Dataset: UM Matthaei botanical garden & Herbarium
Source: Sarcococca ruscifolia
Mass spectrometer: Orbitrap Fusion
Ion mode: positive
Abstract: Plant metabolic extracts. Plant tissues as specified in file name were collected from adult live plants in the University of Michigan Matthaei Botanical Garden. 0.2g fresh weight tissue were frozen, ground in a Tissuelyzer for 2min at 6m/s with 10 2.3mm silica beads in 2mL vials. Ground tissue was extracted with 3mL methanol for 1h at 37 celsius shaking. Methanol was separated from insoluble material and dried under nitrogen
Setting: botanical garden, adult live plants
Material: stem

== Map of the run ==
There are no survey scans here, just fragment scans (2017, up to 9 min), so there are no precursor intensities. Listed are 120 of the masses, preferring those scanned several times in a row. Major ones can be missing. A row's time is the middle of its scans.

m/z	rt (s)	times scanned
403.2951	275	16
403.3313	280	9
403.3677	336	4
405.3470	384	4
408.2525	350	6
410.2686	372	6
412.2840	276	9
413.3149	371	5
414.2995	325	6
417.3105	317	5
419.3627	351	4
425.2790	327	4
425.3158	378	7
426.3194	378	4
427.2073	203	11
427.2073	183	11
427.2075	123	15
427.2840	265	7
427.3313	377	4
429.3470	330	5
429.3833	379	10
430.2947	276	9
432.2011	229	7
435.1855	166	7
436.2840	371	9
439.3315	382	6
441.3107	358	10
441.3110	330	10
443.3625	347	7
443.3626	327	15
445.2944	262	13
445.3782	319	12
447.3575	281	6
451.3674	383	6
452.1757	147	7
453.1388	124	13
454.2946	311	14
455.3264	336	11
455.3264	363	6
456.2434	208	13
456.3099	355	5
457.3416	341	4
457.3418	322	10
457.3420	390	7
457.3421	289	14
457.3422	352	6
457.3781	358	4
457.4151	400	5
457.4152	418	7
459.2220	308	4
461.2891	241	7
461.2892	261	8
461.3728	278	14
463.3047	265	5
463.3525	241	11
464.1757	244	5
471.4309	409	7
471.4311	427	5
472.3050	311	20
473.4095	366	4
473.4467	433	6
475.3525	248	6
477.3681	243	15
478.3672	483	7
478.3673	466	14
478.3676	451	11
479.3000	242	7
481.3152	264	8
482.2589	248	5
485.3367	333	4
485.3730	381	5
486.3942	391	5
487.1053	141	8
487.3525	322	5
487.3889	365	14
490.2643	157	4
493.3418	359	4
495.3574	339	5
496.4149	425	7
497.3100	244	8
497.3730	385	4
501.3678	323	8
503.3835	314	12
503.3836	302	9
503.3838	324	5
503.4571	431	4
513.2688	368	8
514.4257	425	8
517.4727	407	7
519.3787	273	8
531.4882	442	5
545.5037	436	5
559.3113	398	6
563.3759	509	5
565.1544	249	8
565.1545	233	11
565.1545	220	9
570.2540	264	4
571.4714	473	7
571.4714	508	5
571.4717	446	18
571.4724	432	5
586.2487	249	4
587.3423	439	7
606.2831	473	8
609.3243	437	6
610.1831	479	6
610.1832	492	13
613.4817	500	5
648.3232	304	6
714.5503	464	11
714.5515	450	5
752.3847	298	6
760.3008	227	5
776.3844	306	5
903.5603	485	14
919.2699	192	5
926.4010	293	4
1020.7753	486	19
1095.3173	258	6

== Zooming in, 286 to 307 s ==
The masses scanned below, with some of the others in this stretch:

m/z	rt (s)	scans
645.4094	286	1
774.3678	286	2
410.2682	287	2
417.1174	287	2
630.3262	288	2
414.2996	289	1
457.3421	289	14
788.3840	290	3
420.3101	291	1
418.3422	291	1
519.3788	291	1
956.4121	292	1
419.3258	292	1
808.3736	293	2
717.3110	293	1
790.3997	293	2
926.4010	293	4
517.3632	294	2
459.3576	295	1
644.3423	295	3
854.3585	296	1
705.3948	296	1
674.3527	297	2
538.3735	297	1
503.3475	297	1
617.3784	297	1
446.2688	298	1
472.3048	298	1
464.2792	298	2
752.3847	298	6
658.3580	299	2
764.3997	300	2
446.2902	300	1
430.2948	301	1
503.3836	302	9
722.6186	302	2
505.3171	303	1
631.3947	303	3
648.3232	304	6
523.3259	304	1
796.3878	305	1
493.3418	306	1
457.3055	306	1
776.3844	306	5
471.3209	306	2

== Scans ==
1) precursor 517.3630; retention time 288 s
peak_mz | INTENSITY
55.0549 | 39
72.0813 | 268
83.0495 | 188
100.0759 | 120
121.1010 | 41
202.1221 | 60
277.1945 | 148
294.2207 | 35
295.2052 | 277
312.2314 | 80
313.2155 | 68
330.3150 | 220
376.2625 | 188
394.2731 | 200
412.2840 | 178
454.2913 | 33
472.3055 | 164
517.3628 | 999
C30H49N2O5+; most likely C30H48N2O5 as [M+H]+. No structure assigned.
Annotated peaks:
m/z 517.3628 precursor
m/z 472.3055 C28H42NO5+
m/z 412.2840 C26H38NO3+
m/z 330.3150 C23H40N+
m/z 313.2155 C21H29O2+
m/z 312.2314 C21H30NO+
m/z 295.2052 C21H27O+
m/z 294.2207 C21H28N+
m/z 277.1945 C21H25+
m/z 202.1221 C13H16NO+
m/z 121.1010 C9H13+
m/z 100.0759 C5H10NO+
m/z 83.0495 C5H7O+
m/z 72.0813 C4H10N+
m/z 55.0549 C4H7+

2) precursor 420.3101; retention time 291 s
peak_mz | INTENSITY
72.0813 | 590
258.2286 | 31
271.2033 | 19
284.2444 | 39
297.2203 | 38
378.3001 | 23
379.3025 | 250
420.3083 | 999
C25H42NO4+; most likely C25H41NO4 as [M+H]+. No structure assigned.
Annotated peaks:
m/z 420.3083 precursor
m/z 72.0813 C4H10N+

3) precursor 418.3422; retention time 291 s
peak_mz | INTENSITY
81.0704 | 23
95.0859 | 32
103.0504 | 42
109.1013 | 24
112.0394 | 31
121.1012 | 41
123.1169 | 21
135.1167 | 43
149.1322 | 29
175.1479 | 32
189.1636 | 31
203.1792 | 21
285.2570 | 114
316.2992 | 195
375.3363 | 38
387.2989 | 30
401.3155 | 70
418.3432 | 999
Ion formula C25H44N3O2+; adduct and structure open.
Annotated peaks:
m/z 418.3432 precursor
m/z 401.3155 C25H41N2O2+
m/z 375.3363 C24H43N2O+
m/z 316.2992 C22H38N+
m/z 285.2570 C21H33+
m/z 203.1792 C15H23+
m/z 189.1636 C14H21+
m/z 175.1479 C13H19+
m/z 149.1322 C11H17+
m/z 135.1167 C10H15+
m/z 123.1169 C9H15+
m/z 121.1012 C9H13+
m/z 112.0394 C5H6NO2+
m/z 109.1013 C8H13+
m/z 103.0504 C3H7N2O2+
m/z 95.0859 C7H11+
m/z 81.0704 C6H9+

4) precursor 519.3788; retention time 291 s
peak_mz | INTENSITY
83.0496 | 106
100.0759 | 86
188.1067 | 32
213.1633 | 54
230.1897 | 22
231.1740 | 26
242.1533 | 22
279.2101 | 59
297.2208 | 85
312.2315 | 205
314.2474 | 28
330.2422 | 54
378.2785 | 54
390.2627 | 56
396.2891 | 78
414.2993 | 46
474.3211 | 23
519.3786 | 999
C30H51N2O5+; most likely C30H50N2O5 as [M+H]+. No structure assigned. Likely class: Steroids and steroid derivatives.
Annotated peaks:
m/z 519.3786 precursor
m/z 474.3211 C28H44NO5+
m/z 414.2993 C26H40NO3+
m/z 390.2627 C23H36NO4+
m/z 330.2422 C21H32NO2+
m/z 314.2474 C21H32NO+
m/z 312.2315 C21H30NO+
m/z 297.2208 C21H29O+
m/z 279.2101 C21H27+
m/z 242.1533 C16H20NO+
m/z 231.1740 C16H23O+
m/z 230.1897 C16H24N+
m/z 213.1633 C16H21+
m/z 188.1067 C12H14NO+
m/z 100.0759 C5H10NO+
m/z 83.0496 C5H7O+

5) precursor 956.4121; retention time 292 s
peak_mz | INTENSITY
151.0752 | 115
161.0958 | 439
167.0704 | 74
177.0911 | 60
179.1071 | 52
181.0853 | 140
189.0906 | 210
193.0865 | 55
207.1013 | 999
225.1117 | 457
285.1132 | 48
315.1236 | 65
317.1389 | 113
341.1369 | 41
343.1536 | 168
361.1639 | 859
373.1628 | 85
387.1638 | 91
Low-mass fragments fit 167.0704 C9H11O3+, 151.0752 C9H11O2+. No confident formula. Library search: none.

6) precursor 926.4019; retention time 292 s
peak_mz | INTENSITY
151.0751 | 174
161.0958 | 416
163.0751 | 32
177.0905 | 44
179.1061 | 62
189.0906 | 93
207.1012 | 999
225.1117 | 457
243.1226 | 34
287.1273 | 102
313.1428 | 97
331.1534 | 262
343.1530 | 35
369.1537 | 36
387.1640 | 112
Best ion formula, uncertain: C44H64NO20+. Another ion of the same compound would help confirm this.
Annotated peaks:
m/z 387.1640 C18H27O9+
m/z 331.1534 C19H23O5+
m/z 313.1428 C19H21O4+
m/z 287.1273 C17H19O4+
m/z 225.1117 C12H17O4+
m/z 207.1012 C12H15O3+
m/z 189.0906 C12H13O2+
m/z 179.1061 C11H15O2+
m/z 177.0905 C11H13O2+
m/z 161.0958 C11H13O+
m/z 151.0751 C9H11O2+

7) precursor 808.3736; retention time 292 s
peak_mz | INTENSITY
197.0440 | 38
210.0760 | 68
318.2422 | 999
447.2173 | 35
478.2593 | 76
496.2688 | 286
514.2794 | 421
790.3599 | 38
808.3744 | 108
Best ion formula, uncertain: C40H58NO16+.
Annotated peaks:
m/z 808.3744 precursor
m/z 514.2794 C29H40NO7+
m/z 496.2688 C29H38NO6+
m/z 478.2593 C29H36NO5+
m/z 318.2422 C20H32NO2+
m/z 210.0760 C10H12NO4+

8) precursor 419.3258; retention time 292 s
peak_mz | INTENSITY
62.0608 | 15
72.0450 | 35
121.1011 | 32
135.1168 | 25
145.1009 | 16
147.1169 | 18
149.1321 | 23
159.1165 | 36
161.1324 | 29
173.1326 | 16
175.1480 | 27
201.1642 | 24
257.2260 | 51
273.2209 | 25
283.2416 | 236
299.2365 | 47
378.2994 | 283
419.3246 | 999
Best ion formula, uncertain: C25H43N2O3+.
Annotated peaks:
m/z 419.3246 precursor
m/z 378.2994 C23H40NO3+
m/z 299.2365 C21H31O+
m/z 283.2416 C21H31+
m/z 273.2209 C19H29O+
m/z 257.2260 C19H29+
m/z 201.1642 C15H21+
m/z 175.1480 C13H19+
m/z 173.1326 C13H17+
m/z 161.1324 C12H17+
m/z 159.1165 C12H15+
m/z 149.1321 C11H17+
m/z 147.1169 C11H15+
m/z 145.1009 C11H13+
m/z 135.1168 C10H15+
m/z 121.1011 C9H13+
m/z 72.0450 C3H6NO+
m/z 62.0608 C2H8NO+

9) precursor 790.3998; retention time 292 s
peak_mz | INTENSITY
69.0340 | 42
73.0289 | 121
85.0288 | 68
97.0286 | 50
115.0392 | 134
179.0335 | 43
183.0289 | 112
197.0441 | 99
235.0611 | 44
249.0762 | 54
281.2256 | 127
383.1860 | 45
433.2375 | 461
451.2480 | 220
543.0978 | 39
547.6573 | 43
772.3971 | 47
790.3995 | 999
Low-mass fragments fit 115.0392 C5H7O3+, 97.0286 C5H5O2+, 85.0288 C4H5O2+. No confident formula. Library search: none.

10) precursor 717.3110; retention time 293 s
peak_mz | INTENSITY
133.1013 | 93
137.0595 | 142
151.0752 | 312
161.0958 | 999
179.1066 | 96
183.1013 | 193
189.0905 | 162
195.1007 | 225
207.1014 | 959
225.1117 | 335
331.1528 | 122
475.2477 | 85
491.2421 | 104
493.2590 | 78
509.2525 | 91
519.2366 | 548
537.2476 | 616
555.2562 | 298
Neutral losses: C6H12O6 to 537.2476. Low-mass fragments fit 151.0752 C9H11O2+, 133.1013 C10H13+. No confident formula. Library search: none.

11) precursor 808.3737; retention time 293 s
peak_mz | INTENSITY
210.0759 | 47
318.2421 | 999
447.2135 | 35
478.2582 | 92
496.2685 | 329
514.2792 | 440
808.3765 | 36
Best ion formula, uncertain: C40H58NO16+.
Annotated peaks:
m/z 808.3765 precursor
m/z 514.2792 C29H40NO7+
m/z 496.2685 C29H38NO6+
m/z 478.2582 C29H36NO5+
m/z 318.2421 C20H32NO2+
m/z 210.0759 C10H12NO4+

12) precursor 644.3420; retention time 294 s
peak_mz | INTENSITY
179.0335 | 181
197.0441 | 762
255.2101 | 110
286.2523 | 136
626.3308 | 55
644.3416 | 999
Best ion formula, uncertain: C35H50NO10+.
Annotated peaks:
m/z 644.3416 precursor
m/z 626.3308 C35H48NO9+
m/z 286.2523 C20H32N+
m/z 255.2101 C19H27+
m/z 197.0441 C9H9O5+
m/z 179.0335 C9H7O4+

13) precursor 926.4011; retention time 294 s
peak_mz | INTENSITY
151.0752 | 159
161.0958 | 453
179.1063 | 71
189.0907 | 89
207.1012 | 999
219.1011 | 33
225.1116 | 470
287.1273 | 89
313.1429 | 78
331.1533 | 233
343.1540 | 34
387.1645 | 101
Best ion formula, uncertain: C44H64NO20+. Another ion of the same compound would help confirm this.
Annotated peaks:
m/z 387.1645 C18H27O9+
m/z 331.1533 C19H23O5+
m/z 313.1429 C19H21O4+
m/z 287.1273 C17H19O4+
m/z 225.1116 C12H17O4+
m/z 207.1012 C12H15O3+
m/z 189.0907 C12H13O2+
m/z 179.1063 C11H15O2+
m/z 161.0958 C11H13O+
m/z 151.0752 C9H11O2+

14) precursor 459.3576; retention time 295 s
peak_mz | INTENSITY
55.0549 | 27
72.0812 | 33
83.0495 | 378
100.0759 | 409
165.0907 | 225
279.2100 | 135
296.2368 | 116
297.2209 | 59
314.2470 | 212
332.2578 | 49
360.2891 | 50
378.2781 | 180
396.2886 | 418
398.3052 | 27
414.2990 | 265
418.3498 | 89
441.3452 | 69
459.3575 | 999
C28H47N2O3+; most likely C28H46N2O3 as [M+H]+. No structure assigned.
Annotated peaks:
m/z 459.3575 precursor
m/z 414.2990 C26H40NO3+
m/z 398.3052 C26H40NO2+
m/z 396.2886 C26H38NO2+
m/z 378.2781 C26H36NO+
m/z 360.2891 C23H38NO2+
m/z 332.2578 C21H34NO2+
m/z 314.2470 C21H32NO+
m/z 297.2209 C21H29O+
m/z 296.2368 C21H30N+
m/z 165.0907 C10H13O2+
m/z 100.0759 C5H10NO+
m/z 83.0495 C5H7O+
m/z 72.0812 C4H10N+
m/z 55.0549 C4H7+

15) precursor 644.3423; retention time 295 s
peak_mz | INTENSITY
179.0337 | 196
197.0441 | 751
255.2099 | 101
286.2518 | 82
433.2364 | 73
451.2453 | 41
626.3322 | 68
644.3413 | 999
Best ion formula, uncertain: C35H50NO10+.
Annotated peaks:
m/z 644.3413 precursor
m/z 626.3322 C35H48NO9+
m/z 433.2364 C28H33O4+
m/z 286.2518 C20H32N+
m/z 255.2099 C19H27+
m/z 197.0441 C9H9O5+
m/z 179.0337 C9H7O4+

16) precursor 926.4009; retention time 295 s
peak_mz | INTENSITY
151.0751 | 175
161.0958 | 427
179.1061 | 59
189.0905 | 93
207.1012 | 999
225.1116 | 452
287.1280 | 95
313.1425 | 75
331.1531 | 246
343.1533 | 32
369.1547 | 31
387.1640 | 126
Best ion formula, uncertain: C44H64NO20+. Another ion of the same compound would help confirm this.
Annotated peaks:
m/z 387.1640 C18H27O9+
m/z 331.1531 C19H23O5+
m/z 313.1425 C19H21O4+
m/z 287.1280 C17H19O4+
m/z 225.1116 C12H17O4+
m/z 207.1012 C12H15O3+
m/z 189.0905 C12H13O2+
m/z 179.1061 C11H15O2+
m/z 161.0958 C11H13O+
m/z 151.0751 C9H11O2+

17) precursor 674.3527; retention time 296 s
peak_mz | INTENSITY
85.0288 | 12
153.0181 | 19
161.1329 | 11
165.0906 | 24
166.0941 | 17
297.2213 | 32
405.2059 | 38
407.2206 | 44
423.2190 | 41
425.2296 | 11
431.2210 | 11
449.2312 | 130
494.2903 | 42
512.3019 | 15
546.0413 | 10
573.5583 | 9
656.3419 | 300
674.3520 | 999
Neutral losses: H2O to 656.3419, C6H12O6 to 494.2903. No confident formula. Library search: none.

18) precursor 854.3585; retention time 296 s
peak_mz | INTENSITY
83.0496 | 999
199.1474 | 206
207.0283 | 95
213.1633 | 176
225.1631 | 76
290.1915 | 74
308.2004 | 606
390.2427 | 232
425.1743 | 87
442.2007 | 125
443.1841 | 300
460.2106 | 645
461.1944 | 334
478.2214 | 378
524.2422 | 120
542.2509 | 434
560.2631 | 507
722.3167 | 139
Neutral losses: C5H8O4 to 722.3167. Low-mass fragments fit 83.0496 C5H7O+. No confident formula. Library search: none.

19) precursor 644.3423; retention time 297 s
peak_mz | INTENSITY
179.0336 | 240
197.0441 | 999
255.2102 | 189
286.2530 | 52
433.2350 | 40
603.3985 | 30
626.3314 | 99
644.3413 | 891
Best ion formula, uncertain: C35H50NO10+.
Annotated peaks:
m/z 644.3413 precursor
m/z 626.3314 C35H48NO9+
m/z 286.2530 C20H32N+
m/z 255.2102 C19H27+
m/z 197.0441 C9H9O5+
m/z 179.0336 C9H7O4+

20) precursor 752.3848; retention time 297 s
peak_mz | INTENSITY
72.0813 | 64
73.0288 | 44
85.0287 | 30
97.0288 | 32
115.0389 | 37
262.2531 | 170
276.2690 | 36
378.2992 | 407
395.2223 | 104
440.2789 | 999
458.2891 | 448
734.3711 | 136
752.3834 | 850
Ranked ion formulas (unconfirmed): C38H58NO14+, score 0.79. The first would be C38H57NO14 as [M+H]+. Assuming C38H58NO14+: assigned ions: 458.2891 C27H40NO5+, 440.2789 C27H38NO4+, 395.2223 C25H31O4+, 378.2992 C23H40NO3+, 262.2531 C18H32N+, 73.0288 C3H5O2+, 72.0813 C4H10N+. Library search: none.

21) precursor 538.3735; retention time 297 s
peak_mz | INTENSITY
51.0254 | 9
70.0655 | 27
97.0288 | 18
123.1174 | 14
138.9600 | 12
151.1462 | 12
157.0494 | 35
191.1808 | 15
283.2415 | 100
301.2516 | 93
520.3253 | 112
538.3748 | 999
Best ion formula, uncertain: C30H52NO7+. Another ion of the same compound would help confirm this.
Annotated peaks:
m/z 538.3748 precursor
m/z 301.2516 C21H33O+
m/z 283.2415 C21H31+
m/z 157.0494 C7H9O4+
m/z 123.1174 C9H15+
m/z 97.0288 C5H5O2+

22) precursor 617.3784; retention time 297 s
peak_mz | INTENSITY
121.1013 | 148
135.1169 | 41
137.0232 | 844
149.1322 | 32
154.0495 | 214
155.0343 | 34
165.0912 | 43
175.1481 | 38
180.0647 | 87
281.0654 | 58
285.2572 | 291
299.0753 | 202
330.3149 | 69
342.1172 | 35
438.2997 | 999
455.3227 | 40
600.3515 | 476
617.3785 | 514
Best ion formula, uncertain: C34H53N2O8+.
Annotated peaks:
m/z 617.3785 precursor
m/z 600.3515 C34H50NO8+
m/z 438.2997 C28H40NO3+
m/z 330.3149 C23H40N+
m/z 299.0753 C13H15O8+
m/z 285.2572 C21H33+
m/z 281.0654 C13H13O7+
m/z 180.0647 C9H10NO3+
m/z 165.0912 C10H13O2+
m/z 154.0495 C7H8NO3+
m/z 137.0232 C7H5O3+
m/z 135.1169 C10H15+
m/z 121.1013 C9H13+

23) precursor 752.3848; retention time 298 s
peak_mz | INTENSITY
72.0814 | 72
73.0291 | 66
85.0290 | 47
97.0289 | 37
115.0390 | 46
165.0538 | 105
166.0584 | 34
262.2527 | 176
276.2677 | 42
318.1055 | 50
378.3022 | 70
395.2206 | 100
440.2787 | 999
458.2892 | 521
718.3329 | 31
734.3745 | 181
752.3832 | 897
Neutral losses: H2O to 734.3745. No confident formula. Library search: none.

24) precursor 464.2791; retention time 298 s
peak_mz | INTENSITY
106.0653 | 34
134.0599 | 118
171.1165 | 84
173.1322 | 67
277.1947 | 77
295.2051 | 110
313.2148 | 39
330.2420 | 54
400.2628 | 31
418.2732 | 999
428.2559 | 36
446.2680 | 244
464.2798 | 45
C29H38NO4+; most likely C29H37NO4 as [M+H]+. No structure assigned.
Annotated peaks:
m/z 464.2798 precursor
m/z 446.2680 C29H36NO3+
m/z 418.2732 C28H36NO2+
m/z 330.2420 C21H32NO2+
m/z 295.2051 C21H27O+
m/z 277.1947 C21H25+
m/z 173.1322 C13H17+
m/z 171.1165 C13H15+
m/z 134.0599 C8H8NO+

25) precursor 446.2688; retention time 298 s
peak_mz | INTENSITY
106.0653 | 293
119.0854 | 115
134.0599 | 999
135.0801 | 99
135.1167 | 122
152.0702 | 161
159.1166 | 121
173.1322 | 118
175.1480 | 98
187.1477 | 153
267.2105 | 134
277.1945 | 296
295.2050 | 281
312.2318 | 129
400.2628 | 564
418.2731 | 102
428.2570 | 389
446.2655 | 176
Appears at about the same time as scan 24, and the two masses fit one molecule, C29H37NO4, as [M+H]+ there and [M+H-H2O]+ here. The ion is then C29H36NO3+.
Annotated peaks:
m/z 446.2655 precursor
m/z 428.2570 C29H34NO2+
m/z 418.2731 C28H36NO2+
m/z 400.2628 C28H34NO+
m/z 312.2318 C21H30NO+
m/z 295.2050 C21H27O+
m/z 277.1945 C21H25+
m/z 267.2105 C20H27+
m/z 187.1477 C14H19+
m/z 175.1480 C13H19+
m/z 173.1322 C13H17+
m/z 159.1166 C12H15+
m/z 152.0702 C8H10NO2+
m/z 135.1167 C10H15+
m/z 135.0801 C9H11O+
m/z 134.0599 C8H8NO+
m/z 119.0854 C9H11+
m/z 106.0653 C7H8N+

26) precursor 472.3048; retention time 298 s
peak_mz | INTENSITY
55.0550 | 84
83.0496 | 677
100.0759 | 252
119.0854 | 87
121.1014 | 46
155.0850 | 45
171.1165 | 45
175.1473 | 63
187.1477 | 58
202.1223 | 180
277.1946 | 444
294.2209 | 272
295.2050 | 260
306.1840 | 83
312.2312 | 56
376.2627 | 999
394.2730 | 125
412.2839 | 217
Ion formula C28H42NO5+; adduct and structure open.
Annotated peaks:
m/z 412.2839 C26H38NO3+
m/z 394.2730 C26H36NO2+
m/z 376.2627 C26H34NO+
m/z 312.2312 C21H30NO+
m/z 295.2050 C21H27O+
m/z 294.2209 C21H28N+
m/z 277.1946 C21H25+
m/z 202.1223 C13H16NO+
m/z 187.1477 C14H19+
m/z 175.1473 C13H19+
m/z 171.1165 C13H15+
m/z 155.0850 C12H11+
m/z 121.1014 C9H13+
m/z 119.0854 C9H11+
m/z 100.0759 C5H10NO+
m/z 83.0496 C5H7O+
m/z 55.0550 C4H7+

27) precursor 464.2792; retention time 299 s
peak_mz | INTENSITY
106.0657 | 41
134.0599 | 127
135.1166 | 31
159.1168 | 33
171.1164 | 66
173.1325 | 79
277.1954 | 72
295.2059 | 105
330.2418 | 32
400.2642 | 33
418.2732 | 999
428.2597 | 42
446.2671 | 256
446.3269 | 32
Ion formula C29H38NO4+; adduct and structure open.
Annotated peaks:
m/z 418.2732 C28H36NO2+
m/z 295.2059 C21H27O+
m/z 277.1954 C21H25+
m/z 173.1325 C13H17+
m/z 171.1164 C13H15+
m/z 134.0599 C8H8NO+
m/z 106.0657 C7H8N+

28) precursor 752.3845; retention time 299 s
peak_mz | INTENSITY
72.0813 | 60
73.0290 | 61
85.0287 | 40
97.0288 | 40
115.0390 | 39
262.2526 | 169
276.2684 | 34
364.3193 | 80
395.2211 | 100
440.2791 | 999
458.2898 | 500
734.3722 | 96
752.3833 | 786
Ranked ion formulas (unconfirmed): C38H58NO14+, score 0.82. The first would be C38H57NO14 as [M+H]+. Assuming C38H58NO14+: fragment formulas: 734.3722 C38H56NO13+, 458.2898 C27H40NO5+, 440.2791 C27H38NO4+, 395.2211 C25H31O4+, 262.2526 C18H32N+, 97.0288 C5H5O2+, 73.0290 C3H5O2+, 72.0813 C4H10N+. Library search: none.

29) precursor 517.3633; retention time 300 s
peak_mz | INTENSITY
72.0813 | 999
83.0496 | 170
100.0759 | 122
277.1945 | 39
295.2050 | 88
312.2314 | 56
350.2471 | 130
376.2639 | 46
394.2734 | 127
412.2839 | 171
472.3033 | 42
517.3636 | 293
Best ion formula, uncertain: C30H49N2O5+.
Annotated peaks:
m/z 517.3636 precursor
m/z 412.2839 C26H38NO3+
m/z 312.2314 C21H30NO+
m/z 295.2050 C21H27O+
m/z 100.0759 C5H10NO+
m/z 83.0496 C5H7O+
m/z 72.0813 C4H10N+

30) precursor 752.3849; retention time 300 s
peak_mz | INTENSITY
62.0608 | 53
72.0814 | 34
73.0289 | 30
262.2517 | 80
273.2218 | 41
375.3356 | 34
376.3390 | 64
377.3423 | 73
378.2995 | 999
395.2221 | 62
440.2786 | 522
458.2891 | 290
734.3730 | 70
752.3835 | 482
No confident formula. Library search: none.

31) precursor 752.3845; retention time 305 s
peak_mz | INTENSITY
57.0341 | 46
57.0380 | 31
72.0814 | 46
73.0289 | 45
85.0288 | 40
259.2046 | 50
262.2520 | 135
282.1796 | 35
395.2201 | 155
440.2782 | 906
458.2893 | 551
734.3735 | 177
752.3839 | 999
Formula C39H52F2N7O4P ([M+H]+), rings plus double bonds: 17. No structure assigned.
Annotated peaks:
m/z 752.3839 precursor
m/z 734.3735 C39H51F2N7O3P+
m/z 262.2520 C18H32N+
m/z 72.0814 C4H10N+
m/z 57.0341 C3H5O+

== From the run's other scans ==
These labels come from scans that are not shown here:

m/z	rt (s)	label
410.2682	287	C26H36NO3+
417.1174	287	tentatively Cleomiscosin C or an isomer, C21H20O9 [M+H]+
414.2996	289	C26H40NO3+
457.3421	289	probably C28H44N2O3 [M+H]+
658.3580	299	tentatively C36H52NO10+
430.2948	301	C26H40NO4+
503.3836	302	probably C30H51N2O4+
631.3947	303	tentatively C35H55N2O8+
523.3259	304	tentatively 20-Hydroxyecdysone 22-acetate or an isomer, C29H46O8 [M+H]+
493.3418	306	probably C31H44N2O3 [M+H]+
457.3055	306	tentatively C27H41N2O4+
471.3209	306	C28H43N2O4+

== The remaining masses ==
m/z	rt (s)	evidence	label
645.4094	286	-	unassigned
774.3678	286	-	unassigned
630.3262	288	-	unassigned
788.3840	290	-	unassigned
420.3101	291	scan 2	probably C25H41NO4 [M+H]+
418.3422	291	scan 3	C25H44N3O2+
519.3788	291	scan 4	probably C30H50N2O5 [M+H]+
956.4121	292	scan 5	unassigned
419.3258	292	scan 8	tentatively C25H43N2O3+
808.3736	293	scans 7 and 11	tentatively C40H58NO16+
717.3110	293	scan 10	unassigned
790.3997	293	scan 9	unassigned
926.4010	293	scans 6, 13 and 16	tentatively C44H64NO20+
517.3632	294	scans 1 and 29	probably C30H48N2O5 [M+H]+
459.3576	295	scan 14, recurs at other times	probably C28H46N2O3 [M+H]+ (perhaps background, or a peak's tail)
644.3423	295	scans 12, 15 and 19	tentatively C35H50NO10+
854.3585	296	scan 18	unassigned
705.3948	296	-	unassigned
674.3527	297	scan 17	unassigned
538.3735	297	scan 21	tentatively C30H52NO7+
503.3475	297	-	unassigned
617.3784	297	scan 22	tentatively C34H53N2O8+
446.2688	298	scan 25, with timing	probably [M+H-H2O]+ of the molecule that gives 464.2792 (C29H37NO4)
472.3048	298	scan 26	C28H42NO5+
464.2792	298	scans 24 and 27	probably C29H37NO4 [M+H]+
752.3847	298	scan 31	probably C39H52F2N7O4P [M+H]+
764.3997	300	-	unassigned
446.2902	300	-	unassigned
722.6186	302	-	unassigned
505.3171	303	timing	probably [M+H-H2O]+ of the molecule that gives 523.3259 (tentatively 20-Hydroxyecdysone 22-acetate or an isomer)
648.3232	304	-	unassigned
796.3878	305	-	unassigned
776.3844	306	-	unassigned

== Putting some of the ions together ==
- At 298 s, 2 masses probably come from one molecule, C29H37NO4: 464.2792 [M+H]+ and 446.2688 [M+H-H2O]+.
- At 304 s, 2 masses probably come from one molecule, tentatively 20-Hydroxyecdysone 22-acetate or an isomer (C29H46O8): 523.3259 [M+H]+ and 505.3171 [M+H-H2O]+.